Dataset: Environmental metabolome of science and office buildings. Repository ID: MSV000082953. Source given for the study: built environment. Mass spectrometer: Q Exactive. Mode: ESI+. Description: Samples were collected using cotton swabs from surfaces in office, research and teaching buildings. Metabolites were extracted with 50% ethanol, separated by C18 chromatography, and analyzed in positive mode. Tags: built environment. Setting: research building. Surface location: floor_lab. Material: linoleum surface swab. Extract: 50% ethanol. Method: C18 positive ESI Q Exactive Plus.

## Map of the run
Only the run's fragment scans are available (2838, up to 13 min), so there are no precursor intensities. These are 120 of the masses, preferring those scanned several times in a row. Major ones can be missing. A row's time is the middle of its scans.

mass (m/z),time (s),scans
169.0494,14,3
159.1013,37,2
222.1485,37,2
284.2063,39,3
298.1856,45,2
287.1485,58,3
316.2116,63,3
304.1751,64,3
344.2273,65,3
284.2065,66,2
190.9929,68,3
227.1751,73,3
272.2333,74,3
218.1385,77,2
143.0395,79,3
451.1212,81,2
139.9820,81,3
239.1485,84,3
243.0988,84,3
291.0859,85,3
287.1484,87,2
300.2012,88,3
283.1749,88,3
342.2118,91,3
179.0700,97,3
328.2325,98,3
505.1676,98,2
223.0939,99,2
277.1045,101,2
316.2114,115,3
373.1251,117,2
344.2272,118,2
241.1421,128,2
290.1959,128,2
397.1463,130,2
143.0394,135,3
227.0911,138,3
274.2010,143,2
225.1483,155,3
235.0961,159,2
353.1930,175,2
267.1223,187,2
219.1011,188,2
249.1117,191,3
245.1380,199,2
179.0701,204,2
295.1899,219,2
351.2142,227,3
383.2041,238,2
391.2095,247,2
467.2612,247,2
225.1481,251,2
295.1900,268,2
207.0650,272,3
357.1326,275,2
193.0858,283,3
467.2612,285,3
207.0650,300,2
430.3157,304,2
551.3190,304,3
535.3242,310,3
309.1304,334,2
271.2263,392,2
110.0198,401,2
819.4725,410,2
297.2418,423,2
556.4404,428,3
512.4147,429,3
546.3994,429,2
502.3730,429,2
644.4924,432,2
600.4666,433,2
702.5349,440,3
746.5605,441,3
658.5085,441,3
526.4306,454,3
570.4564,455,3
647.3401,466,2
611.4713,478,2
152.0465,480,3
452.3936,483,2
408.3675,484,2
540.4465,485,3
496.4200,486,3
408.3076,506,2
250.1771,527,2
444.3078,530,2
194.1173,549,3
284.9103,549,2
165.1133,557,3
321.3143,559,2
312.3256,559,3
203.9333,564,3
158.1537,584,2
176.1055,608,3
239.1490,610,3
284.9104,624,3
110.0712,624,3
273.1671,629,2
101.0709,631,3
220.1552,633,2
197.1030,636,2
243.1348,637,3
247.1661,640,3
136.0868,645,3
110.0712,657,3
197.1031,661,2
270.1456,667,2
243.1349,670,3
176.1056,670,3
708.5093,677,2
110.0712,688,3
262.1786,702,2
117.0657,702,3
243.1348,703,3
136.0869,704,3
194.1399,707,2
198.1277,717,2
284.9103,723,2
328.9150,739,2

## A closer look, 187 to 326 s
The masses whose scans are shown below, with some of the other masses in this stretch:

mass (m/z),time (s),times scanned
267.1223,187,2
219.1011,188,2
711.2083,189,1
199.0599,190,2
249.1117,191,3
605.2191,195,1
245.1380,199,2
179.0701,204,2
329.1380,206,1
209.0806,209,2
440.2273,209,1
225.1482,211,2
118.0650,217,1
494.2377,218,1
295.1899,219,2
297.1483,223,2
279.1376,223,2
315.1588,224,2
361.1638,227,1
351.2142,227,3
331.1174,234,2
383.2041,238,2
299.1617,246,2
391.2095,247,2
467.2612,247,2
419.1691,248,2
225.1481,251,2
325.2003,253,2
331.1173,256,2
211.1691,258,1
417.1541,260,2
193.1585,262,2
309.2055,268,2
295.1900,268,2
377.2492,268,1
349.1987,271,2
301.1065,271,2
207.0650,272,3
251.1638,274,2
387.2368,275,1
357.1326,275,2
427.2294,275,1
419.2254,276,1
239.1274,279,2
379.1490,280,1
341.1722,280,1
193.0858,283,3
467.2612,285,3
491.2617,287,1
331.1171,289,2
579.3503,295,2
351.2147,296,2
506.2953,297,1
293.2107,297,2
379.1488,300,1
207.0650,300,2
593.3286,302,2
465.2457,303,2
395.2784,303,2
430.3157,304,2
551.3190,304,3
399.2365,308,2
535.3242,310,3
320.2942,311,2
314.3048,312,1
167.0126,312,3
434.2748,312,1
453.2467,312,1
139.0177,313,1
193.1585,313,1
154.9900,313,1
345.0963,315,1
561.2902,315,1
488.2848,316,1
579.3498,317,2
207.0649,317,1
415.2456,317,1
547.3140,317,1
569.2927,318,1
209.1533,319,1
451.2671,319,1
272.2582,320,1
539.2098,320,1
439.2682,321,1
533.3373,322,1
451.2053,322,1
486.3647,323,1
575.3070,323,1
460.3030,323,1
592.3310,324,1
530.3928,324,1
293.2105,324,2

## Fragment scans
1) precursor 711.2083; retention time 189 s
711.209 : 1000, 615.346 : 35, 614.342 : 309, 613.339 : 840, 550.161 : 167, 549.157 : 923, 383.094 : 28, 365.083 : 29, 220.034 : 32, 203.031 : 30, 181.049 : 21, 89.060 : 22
Likely formula C30H40O18 ([M+Na]+, ion C30H40NaO18+).

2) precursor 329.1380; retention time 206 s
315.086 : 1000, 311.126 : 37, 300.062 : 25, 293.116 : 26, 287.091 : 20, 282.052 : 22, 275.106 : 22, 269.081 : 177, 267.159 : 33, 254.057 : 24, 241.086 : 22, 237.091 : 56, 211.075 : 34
Tentative composition C19H21O5+. Some main peaks are unassigned, so the spectrum may be mixed.

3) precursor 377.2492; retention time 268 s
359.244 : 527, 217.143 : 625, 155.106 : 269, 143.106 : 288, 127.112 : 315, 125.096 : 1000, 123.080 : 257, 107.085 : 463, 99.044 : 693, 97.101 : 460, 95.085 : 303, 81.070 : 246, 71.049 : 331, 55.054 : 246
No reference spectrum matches. No formula scored well. Low-mass fragments fit 155.106 C9H15O2+, 143.106 C8H15O2+, 127.112 C8H15O+, 125.096 C8H13O+, 123.080 C8H11O+, 107.085 C8H11+, 99.044 C5H7O2+, 97.101 C7H13+, 95.085 C7H11+, 81.070 C6H9+, 71.049 C4H7O+, 55.054 C4H7+.

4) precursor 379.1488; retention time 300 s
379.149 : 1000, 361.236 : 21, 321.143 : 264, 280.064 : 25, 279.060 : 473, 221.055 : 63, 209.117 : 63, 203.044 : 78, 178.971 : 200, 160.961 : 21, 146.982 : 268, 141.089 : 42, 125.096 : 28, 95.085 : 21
Likely formula C14H29O8P ([M+Na]+, ion C14H29NaO8P+). Confidence 0.83.
Fragment ions: m/z 379.149 C14H29NaO8P+ precursor; m/z 321.143 C12H27NaO6P+; m/z 279.060 C8H17NaO7P+; m/z 221.055 C6H15NaO5P+; m/z 209.117 C12H17O3+; m/z 203.044 C6H13NaO4P+; m/z 178.971 C2H5NaO6P+; m/z 160.961 C2H3NaO5P+; m/z 146.982 C2H5NaO4P+; m/z 141.089 C6H14NaO2+; m/z 125.096 C8H13O+; m/z 95.085 C7H11+
Possible structures for C14H29O8P [M+Na]+ (probability): CCCCOCCOP(=O)(OCCOCCCC)OCC(=O)O (in silico) 0.15; 2-bis(hexylperoxy)phosphoryloxyacetic acid, CCCCCCOOP(=O)(OCC(=O)O)OOCCCCCC 0.03; something else 0.82

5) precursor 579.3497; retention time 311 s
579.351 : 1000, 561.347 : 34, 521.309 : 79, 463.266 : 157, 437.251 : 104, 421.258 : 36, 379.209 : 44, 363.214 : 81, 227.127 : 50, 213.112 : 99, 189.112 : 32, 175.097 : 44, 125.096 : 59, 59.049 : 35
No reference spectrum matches. Tentative formulas, best first: C30H52NaO9+, score 0.24. Low-mass fragments fit 125.096 C8H13O+, 59.049 C3H7O+.

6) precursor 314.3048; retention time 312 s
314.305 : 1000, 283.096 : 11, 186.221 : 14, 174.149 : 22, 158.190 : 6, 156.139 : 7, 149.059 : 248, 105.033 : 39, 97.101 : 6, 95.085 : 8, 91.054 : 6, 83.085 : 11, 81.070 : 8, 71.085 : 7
Likely formula C19H40NO2 ([M]+, ion C19H40NO2+).

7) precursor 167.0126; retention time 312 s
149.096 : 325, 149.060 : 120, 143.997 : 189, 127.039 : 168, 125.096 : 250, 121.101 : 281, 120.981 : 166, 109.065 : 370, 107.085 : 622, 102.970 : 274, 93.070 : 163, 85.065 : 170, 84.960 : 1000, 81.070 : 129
Likely calcium adduct ion: CaC5H7N2O2+. A better scan would help confirm this. Confidence 0.87.

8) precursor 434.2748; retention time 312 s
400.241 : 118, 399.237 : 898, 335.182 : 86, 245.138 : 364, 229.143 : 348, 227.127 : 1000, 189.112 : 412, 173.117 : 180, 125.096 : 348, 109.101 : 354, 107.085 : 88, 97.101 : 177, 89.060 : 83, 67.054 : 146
Likely formula C21H36O8 ([M+NH4]+, ion C21H40NO8+). Confidence 0.98.
Fragment ions: m/z 399.237 C21H35O7+; m/z 245.138 C12H21O5+; m/z 229.143 C12H21O4+; m/z 227.127 C12H19O4+; m/z 189.112 C9H17O4+; m/z 173.117 C9H17O3+; m/z 125.096 C8H13O+; m/z 109.101 C8H13+; m/z 107.085 C8H11+; m/z 97.101 C7H13+; m/z 89.060 C4H9O2+; m/z 67.054 C5H7+

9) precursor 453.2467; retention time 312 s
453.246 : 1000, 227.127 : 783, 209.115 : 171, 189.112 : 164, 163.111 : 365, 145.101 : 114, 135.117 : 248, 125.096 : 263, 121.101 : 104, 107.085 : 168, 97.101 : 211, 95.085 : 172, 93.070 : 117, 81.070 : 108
Tentative composition C24H37O8+. Another ion of the same compound would help confirm this. Confidence 0.63.
Fragment ions: m/z 453.246 C24H37O8+ precursor; m/z 227.127 C12H19O4+; m/z 189.112 C9H17O4+; m/z 163.111 C11H15O+; m/z 145.101 C11H13+; m/z 135.117 C10H15+; m/z 125.096 C8H13O+; m/z 121.101 C9H13+; m/z 107.085 C8H11+; m/z 97.101 C7H13+; m/z 95.085 C7H11+; m/z 93.070 C7H9+; m/z 81.070 C6H9+

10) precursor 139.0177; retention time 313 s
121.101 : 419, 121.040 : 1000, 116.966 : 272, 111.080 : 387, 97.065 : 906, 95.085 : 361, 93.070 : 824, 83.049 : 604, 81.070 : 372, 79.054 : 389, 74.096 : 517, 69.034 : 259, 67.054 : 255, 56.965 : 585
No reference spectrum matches. No formula scored well.

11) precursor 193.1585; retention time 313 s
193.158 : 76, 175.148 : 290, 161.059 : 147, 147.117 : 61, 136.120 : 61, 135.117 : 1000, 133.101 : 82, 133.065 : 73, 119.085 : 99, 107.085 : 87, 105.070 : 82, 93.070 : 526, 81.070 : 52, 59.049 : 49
Likely formula C13H20O ([M+H]+, ion C13H21O+). Confidence 0.78.
Fragment ions: m/z 193.158 C13H21O+ precursor; m/z 175.148 C13H19+; m/z 147.117 C11H15+; m/z 135.117 C10H15+; m/z 133.101 C10H13+; m/z 119.085 C9H11+; m/z 107.085 C8H11+; m/z 105.070 C8H9+; m/z 93.070 C7H9+; m/z 81.070 C6H9+; m/z 59.049 C3H7O+
Possible structures for C13H20O [M+H]+ (probability): Ionone, CC(=O)C=CC1C(C)=CCCC1(C)C 0.05; 1-(3-methyl-6-prop-1-en-2-ylcyclohex-2-en-1-yl)propan-2-one, C=C(C)C1CCC(C)=CC1CC(C)=O 0.05; pseudoionone, CC(=O)C=CC=C(C)CCC=C(C)C 0.04; something else 0.86

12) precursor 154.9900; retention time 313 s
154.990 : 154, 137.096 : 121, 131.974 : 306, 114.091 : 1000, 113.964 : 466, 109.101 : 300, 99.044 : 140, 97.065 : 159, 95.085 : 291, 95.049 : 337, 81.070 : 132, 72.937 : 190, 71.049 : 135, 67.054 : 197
Likely iron adduct ion: FeC4H7N2O+. A better scan would help confirm this. Confidence 0.94.

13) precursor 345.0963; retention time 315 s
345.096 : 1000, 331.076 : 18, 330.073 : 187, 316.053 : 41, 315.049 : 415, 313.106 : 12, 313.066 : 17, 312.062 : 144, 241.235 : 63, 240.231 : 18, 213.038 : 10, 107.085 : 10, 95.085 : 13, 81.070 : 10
Likely Nevadensin, COc1ccc(-c2cc(=O)c3c(O)c(OC)c(O)c(OC)c3o2)cc1 (C18H16O7, [M+H]+). Confidence 0.75. Likely class: Flavonoids.
Fragment ions: m/z 345.096 C18H17O7+ precursor; m/z 330.073 C17H14O7+•; m/z 315.049 C16H11O7+; m/z 312.062 C17H12O6+•
Possible structures for C18H16O7 [M+H]+ (probability): Nevadensin, COc1ccc(-c2cc(=O)c3c(O)c(OC)c(O)c(OC)c3o2)cc1 0.75; something else 0.25

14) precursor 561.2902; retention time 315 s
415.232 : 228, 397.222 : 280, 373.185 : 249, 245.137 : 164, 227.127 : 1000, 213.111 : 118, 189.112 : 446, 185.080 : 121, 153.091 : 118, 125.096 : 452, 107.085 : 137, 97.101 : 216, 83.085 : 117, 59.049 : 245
Tentative composition C27H45O12+.
Fragment ions: m/z 415.232 C21H35O8+; m/z 397.222 C21H33O7+; m/z 373.185 C18H29O8+; m/z 245.137 C12H21O5+; m/z 227.127 C12H19O4+; m/z 213.111 C11H17O4+; m/z 189.112 C9H17O4+; m/z 185.080 C9H13O4+; m/z 153.091 C9H13O2+; m/z 125.096 C8H13O+; m/z 107.085 C8H11+; m/z 97.101 C7H13+; m/z 83.085 C6H11+; m/z 59.049 C3H7O+

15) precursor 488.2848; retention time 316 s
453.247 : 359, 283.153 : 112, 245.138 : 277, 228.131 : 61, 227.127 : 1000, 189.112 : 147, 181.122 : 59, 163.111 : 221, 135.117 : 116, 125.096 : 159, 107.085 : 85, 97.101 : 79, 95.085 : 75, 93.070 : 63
Tentative composition C24H42NO9+. Another ion of the same compound would help confirm this. Confidence 0.69.
Fragment ions: m/z 453.247 C24H37O8+; m/z 283.153 C15H23O5+; m/z 245.138 C12H21O5+; m/z 227.127 C12H19O4+; m/z 189.112 C9H17O4+; m/z 181.122 C11H17O2+; m/z 163.111 C11H15O+; m/z 135.117 C10H15+; m/z 125.096 C8H13O+; m/z 107.085 C8H11+; m/z 97.101 C7H13+; m/z 95.085 C7H11+; m/z 93.070 C7H9+

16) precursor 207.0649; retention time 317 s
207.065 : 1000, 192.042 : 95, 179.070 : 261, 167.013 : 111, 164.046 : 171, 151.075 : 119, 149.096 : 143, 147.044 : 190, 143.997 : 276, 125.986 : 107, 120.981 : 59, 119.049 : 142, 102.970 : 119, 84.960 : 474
Tentative composition C11H11O4+.

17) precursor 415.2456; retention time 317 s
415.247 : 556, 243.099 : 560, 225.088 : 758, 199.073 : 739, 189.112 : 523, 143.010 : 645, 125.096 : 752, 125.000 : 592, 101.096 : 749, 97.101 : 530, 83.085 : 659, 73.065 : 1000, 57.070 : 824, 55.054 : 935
Likely formula C18H39O8P ([M+H]+, ion C18H40O8P+). Confidence 0.89. Likely class: Organic phosphoric acids and derivatives.
Fragment ions: m/z 415.247 C18H40O8P+ precursor; m/z 243.099 C8H20O6P+; m/z 225.088 C8H18O5P+; m/z 199.073 C6H16O5P+; m/z 189.112 C9H17O4+; m/z 143.010 C2H8O5P+; m/z 125.096 C8H13O+; m/z 125.000 C2H6O4P+; m/z 101.096 C6H13O+; m/z 97.101 C7H13+; m/z 83.085 C6H11+; m/z 73.065 C4H9O+; m/z 57.070 C4H9+; m/z 55.054 C4H7+
Possible structures for C18H39O8P [M+H]+ (probability): bis(2-butoxyethyl) 2-(4-hydroxybutoxy)ethyl phosphate, CCCCOCCOP(=O)(OCCOCCCC)OCCOCCCCO 0.10; bis(2-butoxyethyl) 2-(3-hydroxybutoxy)ethyl phosphate, CCCCOCCOP(=O)(OCCOCCCC)OCCOCCC(C)O 0.08; something else 0.82

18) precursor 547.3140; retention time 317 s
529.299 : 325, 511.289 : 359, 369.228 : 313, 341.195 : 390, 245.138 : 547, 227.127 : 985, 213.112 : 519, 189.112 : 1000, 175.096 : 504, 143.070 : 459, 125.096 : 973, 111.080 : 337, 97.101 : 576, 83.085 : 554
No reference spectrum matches. No formula scored well. Low-mass fragments fit 143.070 C7H11O3+, 125.096 C8H13O+, 111.080 C7H11O+, 97.101 C7H13+, 83.085 C6H11+.

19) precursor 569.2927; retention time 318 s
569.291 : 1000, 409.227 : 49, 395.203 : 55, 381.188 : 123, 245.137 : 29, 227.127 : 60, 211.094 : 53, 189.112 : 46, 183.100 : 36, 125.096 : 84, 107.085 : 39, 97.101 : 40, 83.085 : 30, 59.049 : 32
Tentative composition C27H46NaO11+. Confidence 0.64.
Fragment ions: m/z 569.291 C27H46NaO11+ precursor; m/z 395.203 C19H32NaO7+; m/z 381.188 C18H30NaO7+; m/z 227.127 C12H19O4+; m/z 211.094 C9H16NaO4+; m/z 189.112 C9H17O4+; m/z 183.100 C8H16NaO3+; m/z 125.096 C8H13O+; m/z 107.085 C8H11+; m/z 97.101 C7H13+; m/z 83.085 C6H11+; m/z 59.049 C3H7O+

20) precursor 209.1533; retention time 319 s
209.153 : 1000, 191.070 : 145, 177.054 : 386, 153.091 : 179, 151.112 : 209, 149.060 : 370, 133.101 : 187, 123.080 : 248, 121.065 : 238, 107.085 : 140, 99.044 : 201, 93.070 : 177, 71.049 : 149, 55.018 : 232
Likely formula C13H20O2 ([M+H]+, ion C13H21O2+). Confidence 0.91.
Fragment ions: m/z 209.153 C13H21O2+ precursor; m/z 153.091 C9H13O2+; m/z 151.112 C10H15O+; m/z 133.101 C10H13+; m/z 123.080 C8H11O+; m/z 121.065 C8H9O+; m/z 107.085 C8H11+; m/z 99.044 C5H7O2+; m/z 93.070 C7H9+; m/z 71.049 C4H7O+; m/z 55.018 C3H3O+

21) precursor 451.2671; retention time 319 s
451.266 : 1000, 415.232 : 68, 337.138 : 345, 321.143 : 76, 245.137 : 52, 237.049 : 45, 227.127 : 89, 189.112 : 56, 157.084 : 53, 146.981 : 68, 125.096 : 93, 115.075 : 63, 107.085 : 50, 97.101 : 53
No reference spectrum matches. No formula scored well. Low-mass fragments fit 125.096 C8H13O+, 115.075 C6H11O2+, 107.085 C8H11+, 97.101 C7H13+.

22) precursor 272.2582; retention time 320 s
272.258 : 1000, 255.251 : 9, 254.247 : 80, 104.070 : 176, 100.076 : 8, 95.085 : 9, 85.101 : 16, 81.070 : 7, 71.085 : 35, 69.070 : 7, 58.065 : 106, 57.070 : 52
[M+H]+ of C16H33NO2; probably 2-(Dodecyldimethylammonio)acetate, CCCCCCCCCCCC[N+](C)(C)CC(=O)[O-] or a near isomer. Confidence 0.81.
Fragment ions: m/z 272.258 C16H34NO2+ precursor; m/z 254.247 C16H32NO+; m/z 104.070 C4H10NO2+; m/z 100.076 C5H10NO+; m/z 95.085 C7H11+; m/z 85.101 C6H13+; m/z 81.070 C6H9+; m/z 71.085 C5H11+; m/z 58.065 C3H8N+; m/z 57.070 C4H9+

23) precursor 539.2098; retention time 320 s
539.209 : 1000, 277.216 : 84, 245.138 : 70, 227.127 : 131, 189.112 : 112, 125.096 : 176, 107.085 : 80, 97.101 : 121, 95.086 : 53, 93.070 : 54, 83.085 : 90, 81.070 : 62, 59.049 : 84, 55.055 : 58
Tentative composition C24H36NaO12+. Another ion of the same compound would help confirm this. Confidence 0.71.
Fragment ions: m/z 539.209 C24H36NaO12+ precursor; m/z 277.216 C18H29O2+; m/z 245.138 C12H21O5+; m/z 227.127 C12H19O4+; m/z 189.112 C9H17O4+; m/z 125.096 C8H13O+; m/z 107.085 C8H11+; m/z 97.101 C7H13+; m/z 95.086 C7H11+; m/z 93.070 C7H9+; m/z 83.085 C6H11+; m/z 81.070 C6H9+; m/z 59.049 C3H7O+; m/z 55.055 C4H7+

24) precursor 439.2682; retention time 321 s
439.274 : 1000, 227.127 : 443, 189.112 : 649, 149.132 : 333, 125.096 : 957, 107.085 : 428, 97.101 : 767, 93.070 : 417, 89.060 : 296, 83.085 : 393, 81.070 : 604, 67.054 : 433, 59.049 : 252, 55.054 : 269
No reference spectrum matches. Tentative formulas, best first: C24H39O7+, score 0.86. Assuming C24H39O7+: peaks explained: 227.127 C12H19O4+, 189.112 C9H17O4+, 149.132 C11H17+, 125.096 C8H13O+, 107.085 C8H11+, 97.101 C7H13+, 93.070 C7H9+, 83.085 C6H11+, 81.070 C6H9+, 67.054 C5H7+, 59.049 C3H7O+, 55.054 C4H7+.

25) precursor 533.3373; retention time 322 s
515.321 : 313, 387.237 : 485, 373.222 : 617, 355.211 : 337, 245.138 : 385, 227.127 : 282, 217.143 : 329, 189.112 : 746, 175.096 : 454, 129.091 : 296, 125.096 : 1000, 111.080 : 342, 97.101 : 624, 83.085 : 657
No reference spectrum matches. No formula scored well. Low-mass fragments fit 129.091 C7H13O2+, 125.096 C8H13O+, 111.080 C7H11O+, 97.101 C7H13+, 83.085 C6H11+.

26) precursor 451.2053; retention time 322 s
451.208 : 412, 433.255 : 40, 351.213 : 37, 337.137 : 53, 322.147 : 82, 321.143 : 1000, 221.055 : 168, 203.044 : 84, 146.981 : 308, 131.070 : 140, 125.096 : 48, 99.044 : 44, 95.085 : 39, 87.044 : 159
Tentative composition C18H37NaO9P+. A better scan would help confirm this. Confidence 0.72.
Fragment ions: m/z 451.208 C18H37NaO9P+ precursor; m/z 337.137 C12H27NaO7P+; m/z 321.143 C12H27NaO6P+; m/z 221.055 C6H15NaO5P+; m/z 203.044 C6H13NaO4P+; m/z 146.981 C2H5NaO4P+; m/z 131.070 C6H11O3+; m/z 125.096 C8H13O+; m/z 99.044 C5H7O2+; m/z 87.044 C4H7O2+
Possible structures for C18H37O9P [M+Na]+ (probability): 4-[2-[bis(2-butoxyethoxy)phosphoryloxy]ethoxy]butanoic acid, CCCCOCCOP(=O)(OCCOCCCC)OCCOCCCC(=O)O 0.10; something else 0.90

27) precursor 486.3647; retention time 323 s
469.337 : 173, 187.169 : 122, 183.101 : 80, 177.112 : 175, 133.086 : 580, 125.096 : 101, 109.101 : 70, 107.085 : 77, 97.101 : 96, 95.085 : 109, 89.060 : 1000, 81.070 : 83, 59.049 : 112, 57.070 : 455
Likely formula C23H48O9 ([M+NH4]+, ion C23H52NO9+). A better scan would help confirm this. Confidence 0.71.
Fragment ions: m/z 469.337 C23H49O9+; m/z 187.169 C11H23O2+; m/z 183.101 C10H15O3+; m/z 177.112 C8H17O4+; m/z 133.086 C6H13O3+; m/z 125.096 C8H13O+; m/z 109.101 C8H13+; m/z 107.085 C8H11+; m/z 97.101 C7H13+; m/z 95.085 C7H11+; m/z 89.060 C4H9O2+; m/z 81.070 C6H9+; m/z 59.049 C3H7O+; m/z 57.070 C4H9+
Possible structures for C23H48O9 [M+NH4]+ (probability): CCCCCCCOCCOCCOCCOCCOCCOCCOCCOCCO 0.33; something else 0.67

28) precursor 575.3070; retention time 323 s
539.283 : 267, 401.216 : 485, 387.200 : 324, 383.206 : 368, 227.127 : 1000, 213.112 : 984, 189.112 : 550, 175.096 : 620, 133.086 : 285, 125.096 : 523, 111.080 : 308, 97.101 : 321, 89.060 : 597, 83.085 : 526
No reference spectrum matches. Tentative formulas, best first: C28H47O12+, score 0.50; C29H43N4O8+, score 0.09. The first would be C28H46O12 as [M+H]+. Assuming C28H47O12+: peaks explained: 539.283 C28H43O10+, 401.216 C20H33O8+, 387.200 C19H31O8+, 383.206 C20H31O7+, 227.127 C12H19O4+, 213.112 C11H17O4+, 189.112 C9H17O4+, 175.096 C8H15O4+, 133.086 C6H13O3+, 125.096 C8H13O+, 111.080 C7H11O+, 97.101 C7H13+, 89.060 C4H9O2+, 83.085 C6H11+.

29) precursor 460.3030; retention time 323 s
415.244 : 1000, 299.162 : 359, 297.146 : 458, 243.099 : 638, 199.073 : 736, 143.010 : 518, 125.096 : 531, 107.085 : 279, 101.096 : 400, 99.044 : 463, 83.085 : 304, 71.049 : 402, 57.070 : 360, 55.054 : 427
Likely formula C20H43O8P ([M+NH4]+, ion C20H47NO8P+). A better scan would help confirm this. Confidence 0.73.
Fragment ions: m/z 415.244 C18H40O8P+; m/z 299.162 C12H28O6P+; m/z 243.099 C8H20O6P+; m/z 199.073 C6H16O5P+; m/z 143.010 C2H8O5P+; m/z 125.096 C8H13O+; m/z 107.085 C8H11+; m/z 101.096 C6H13O+; m/z 99.044 C5H7O2+; m/z 83.085 C6H11+; m/z 71.049 C4H7O+; m/z 57.070 C4H9+; m/z 55.054 C4H7+

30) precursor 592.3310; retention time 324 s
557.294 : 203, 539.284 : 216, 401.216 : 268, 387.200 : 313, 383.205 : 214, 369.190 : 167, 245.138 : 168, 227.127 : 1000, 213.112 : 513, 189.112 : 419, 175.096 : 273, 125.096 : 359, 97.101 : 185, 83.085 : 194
Tentative composition C28H50NO12+.
Fragment ions: m/z 557.294 C28H45O11+; m/z 539.284 C28H43O10+; m/z 401.216 C20H33O8+; m/z 387.200 C19H31O8+; m/z 383.205 C20H31O7+; m/z 369.190 C19H29O7+; m/z 245.138 C12H21O5+; m/z 227.127 C12H19O4+; m/z 213.112 C11H17O4+; m/z 189.112 C9H17O4+; m/z 175.096 C8H15O4+; m/z 125.096 C8H13O+; m/z 97.101 C7H13+; m/z 83.085 C6H11+

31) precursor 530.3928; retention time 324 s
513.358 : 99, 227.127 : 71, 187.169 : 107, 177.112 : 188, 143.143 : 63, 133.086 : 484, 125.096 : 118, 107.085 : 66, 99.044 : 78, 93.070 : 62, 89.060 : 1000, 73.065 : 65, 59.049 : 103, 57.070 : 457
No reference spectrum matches. No formula scored well. Low-mass fragments fit 143.143 C9H19O+, 133.086 C6H13O3+, 125.096 C8H13O+, 107.085 C8H11+, 99.044 C5H7O2+, 93.070 C7H9+, 89.060 C4H9O2+, 73.065 C4H9O+, 59.049 C3H7O+, 57.070 C4H9+.

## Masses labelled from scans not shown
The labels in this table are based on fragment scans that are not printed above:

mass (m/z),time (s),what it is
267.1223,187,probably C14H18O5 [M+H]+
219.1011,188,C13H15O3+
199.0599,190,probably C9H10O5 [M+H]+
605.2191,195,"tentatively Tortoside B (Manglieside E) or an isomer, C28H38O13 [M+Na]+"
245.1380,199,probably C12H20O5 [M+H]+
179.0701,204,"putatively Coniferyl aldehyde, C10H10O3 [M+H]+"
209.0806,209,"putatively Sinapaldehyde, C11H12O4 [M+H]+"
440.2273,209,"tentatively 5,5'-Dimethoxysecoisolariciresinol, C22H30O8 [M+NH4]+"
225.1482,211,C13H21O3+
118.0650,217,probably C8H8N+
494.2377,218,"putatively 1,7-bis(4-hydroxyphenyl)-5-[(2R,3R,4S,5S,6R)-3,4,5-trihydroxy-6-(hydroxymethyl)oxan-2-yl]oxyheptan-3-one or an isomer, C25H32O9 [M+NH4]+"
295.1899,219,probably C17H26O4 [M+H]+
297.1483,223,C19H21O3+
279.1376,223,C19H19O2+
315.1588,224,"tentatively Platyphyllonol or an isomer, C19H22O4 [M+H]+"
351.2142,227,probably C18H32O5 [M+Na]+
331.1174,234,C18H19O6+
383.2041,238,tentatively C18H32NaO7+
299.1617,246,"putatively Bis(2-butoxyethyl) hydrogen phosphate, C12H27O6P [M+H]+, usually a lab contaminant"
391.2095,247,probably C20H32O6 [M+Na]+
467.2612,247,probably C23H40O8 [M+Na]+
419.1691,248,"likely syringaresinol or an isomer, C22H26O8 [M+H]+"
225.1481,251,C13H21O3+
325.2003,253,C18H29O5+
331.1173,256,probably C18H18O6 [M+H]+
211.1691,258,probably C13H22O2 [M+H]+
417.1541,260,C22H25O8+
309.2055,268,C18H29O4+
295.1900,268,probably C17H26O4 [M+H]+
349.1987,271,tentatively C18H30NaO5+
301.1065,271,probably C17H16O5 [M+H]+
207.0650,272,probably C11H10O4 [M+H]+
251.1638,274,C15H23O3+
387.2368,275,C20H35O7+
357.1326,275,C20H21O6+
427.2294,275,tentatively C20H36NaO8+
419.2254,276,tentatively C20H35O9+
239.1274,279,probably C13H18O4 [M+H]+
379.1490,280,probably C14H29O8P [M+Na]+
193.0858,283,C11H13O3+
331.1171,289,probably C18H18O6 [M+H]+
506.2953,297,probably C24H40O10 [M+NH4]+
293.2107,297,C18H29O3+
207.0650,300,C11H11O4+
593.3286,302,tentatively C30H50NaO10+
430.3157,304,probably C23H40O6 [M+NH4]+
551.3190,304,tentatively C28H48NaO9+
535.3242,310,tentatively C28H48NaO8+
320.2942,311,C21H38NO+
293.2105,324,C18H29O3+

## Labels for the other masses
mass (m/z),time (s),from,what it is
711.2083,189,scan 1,probably C30H40O18 [M+Na]+
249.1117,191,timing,probably [M+H-H2O]+ of the molecule that gives 267.1223 (C14H18O5)
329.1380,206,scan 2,tentatively C19H21O5+ (the spectrum may be mixed)
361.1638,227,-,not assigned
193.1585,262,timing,probably [M+H-H2O]+ of the molecule that gives 211.1691 (C13H22O2)
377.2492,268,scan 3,not assigned
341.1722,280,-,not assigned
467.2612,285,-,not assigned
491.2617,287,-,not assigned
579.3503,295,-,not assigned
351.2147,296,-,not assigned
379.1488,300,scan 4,probably C14H29O8P [M+Na]+
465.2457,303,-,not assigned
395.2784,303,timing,probably [M+H-H2O]+ of the molecule that gives 430.3157 (C23H40O6)
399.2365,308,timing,probably [M+H-H2O]+ of the molecule that gives 434.2748 (C21H36O8)
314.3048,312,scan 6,probably C19H40NO2 [M]+
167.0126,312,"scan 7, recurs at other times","probably a calcium adduct ion (perhaps background, or a peak's tail)"
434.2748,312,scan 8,probably C21H36O8 [M+NH4]+
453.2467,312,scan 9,tentatively C24H37O8+
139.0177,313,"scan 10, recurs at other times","not assigned (perhaps background, or a peak's tail)"
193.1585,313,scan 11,probably C13H20O [M+H]+
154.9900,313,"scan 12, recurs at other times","probably an iron adduct ion (perhaps background, or a peak's tail)"
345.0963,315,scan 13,"likely Nevadensin, C18H16O7 [M+H]+"
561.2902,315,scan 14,tentatively C27H45O12+
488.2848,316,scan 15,tentatively C24H42NO9+
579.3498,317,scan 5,not assigned
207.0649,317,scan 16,tentatively C11H11O4+
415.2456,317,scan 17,probably C18H39O8P [M+H]+
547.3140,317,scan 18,not assigned
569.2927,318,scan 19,tentatively C27H46NaO11+
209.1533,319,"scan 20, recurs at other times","probably C13H20O2 [M+H]+ (perhaps background, or a peak's tail)"
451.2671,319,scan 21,not assigned
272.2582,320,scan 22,"likely 2-(Dodecyldimethylammonio)acetate or an isomer, C16H33NO2 [M+H]+, usually a lab contaminant"
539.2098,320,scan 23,tentatively C24H36NaO12+
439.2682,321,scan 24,not assigned
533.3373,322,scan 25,not assigned
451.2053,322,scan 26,tentatively C18H37NaO9P+
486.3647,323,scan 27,probably C23H48O9 [M+NH4]+
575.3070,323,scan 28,not assigned
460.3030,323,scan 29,probably C20H43O8P [M+NH4]+
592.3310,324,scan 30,tentatively C28H50NO12+
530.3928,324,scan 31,not assigned

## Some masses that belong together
- At 187 s, 2 masses probably come from one molecule, C14H18O5: 267.1223 [M+H]+ and 249.1117 [M+H-H2O]+.
- At 258 s, 2 masses probably come from one molecule, C13H22O2: 211.1691 [M+H]+ and 193.1585 [M+H-H2O]+.
- At 304 s, 2 masses probably come from one molecule, C23H40O6: 430.3157 [M+NH4]+ and 395.2784 [M+H-H2O]+.
- At 312 s, 2 masses probably come from one molecule, C21H36O8: 434.2748 [M+NH4]+ and 399.2365 [M+H-H2O]+.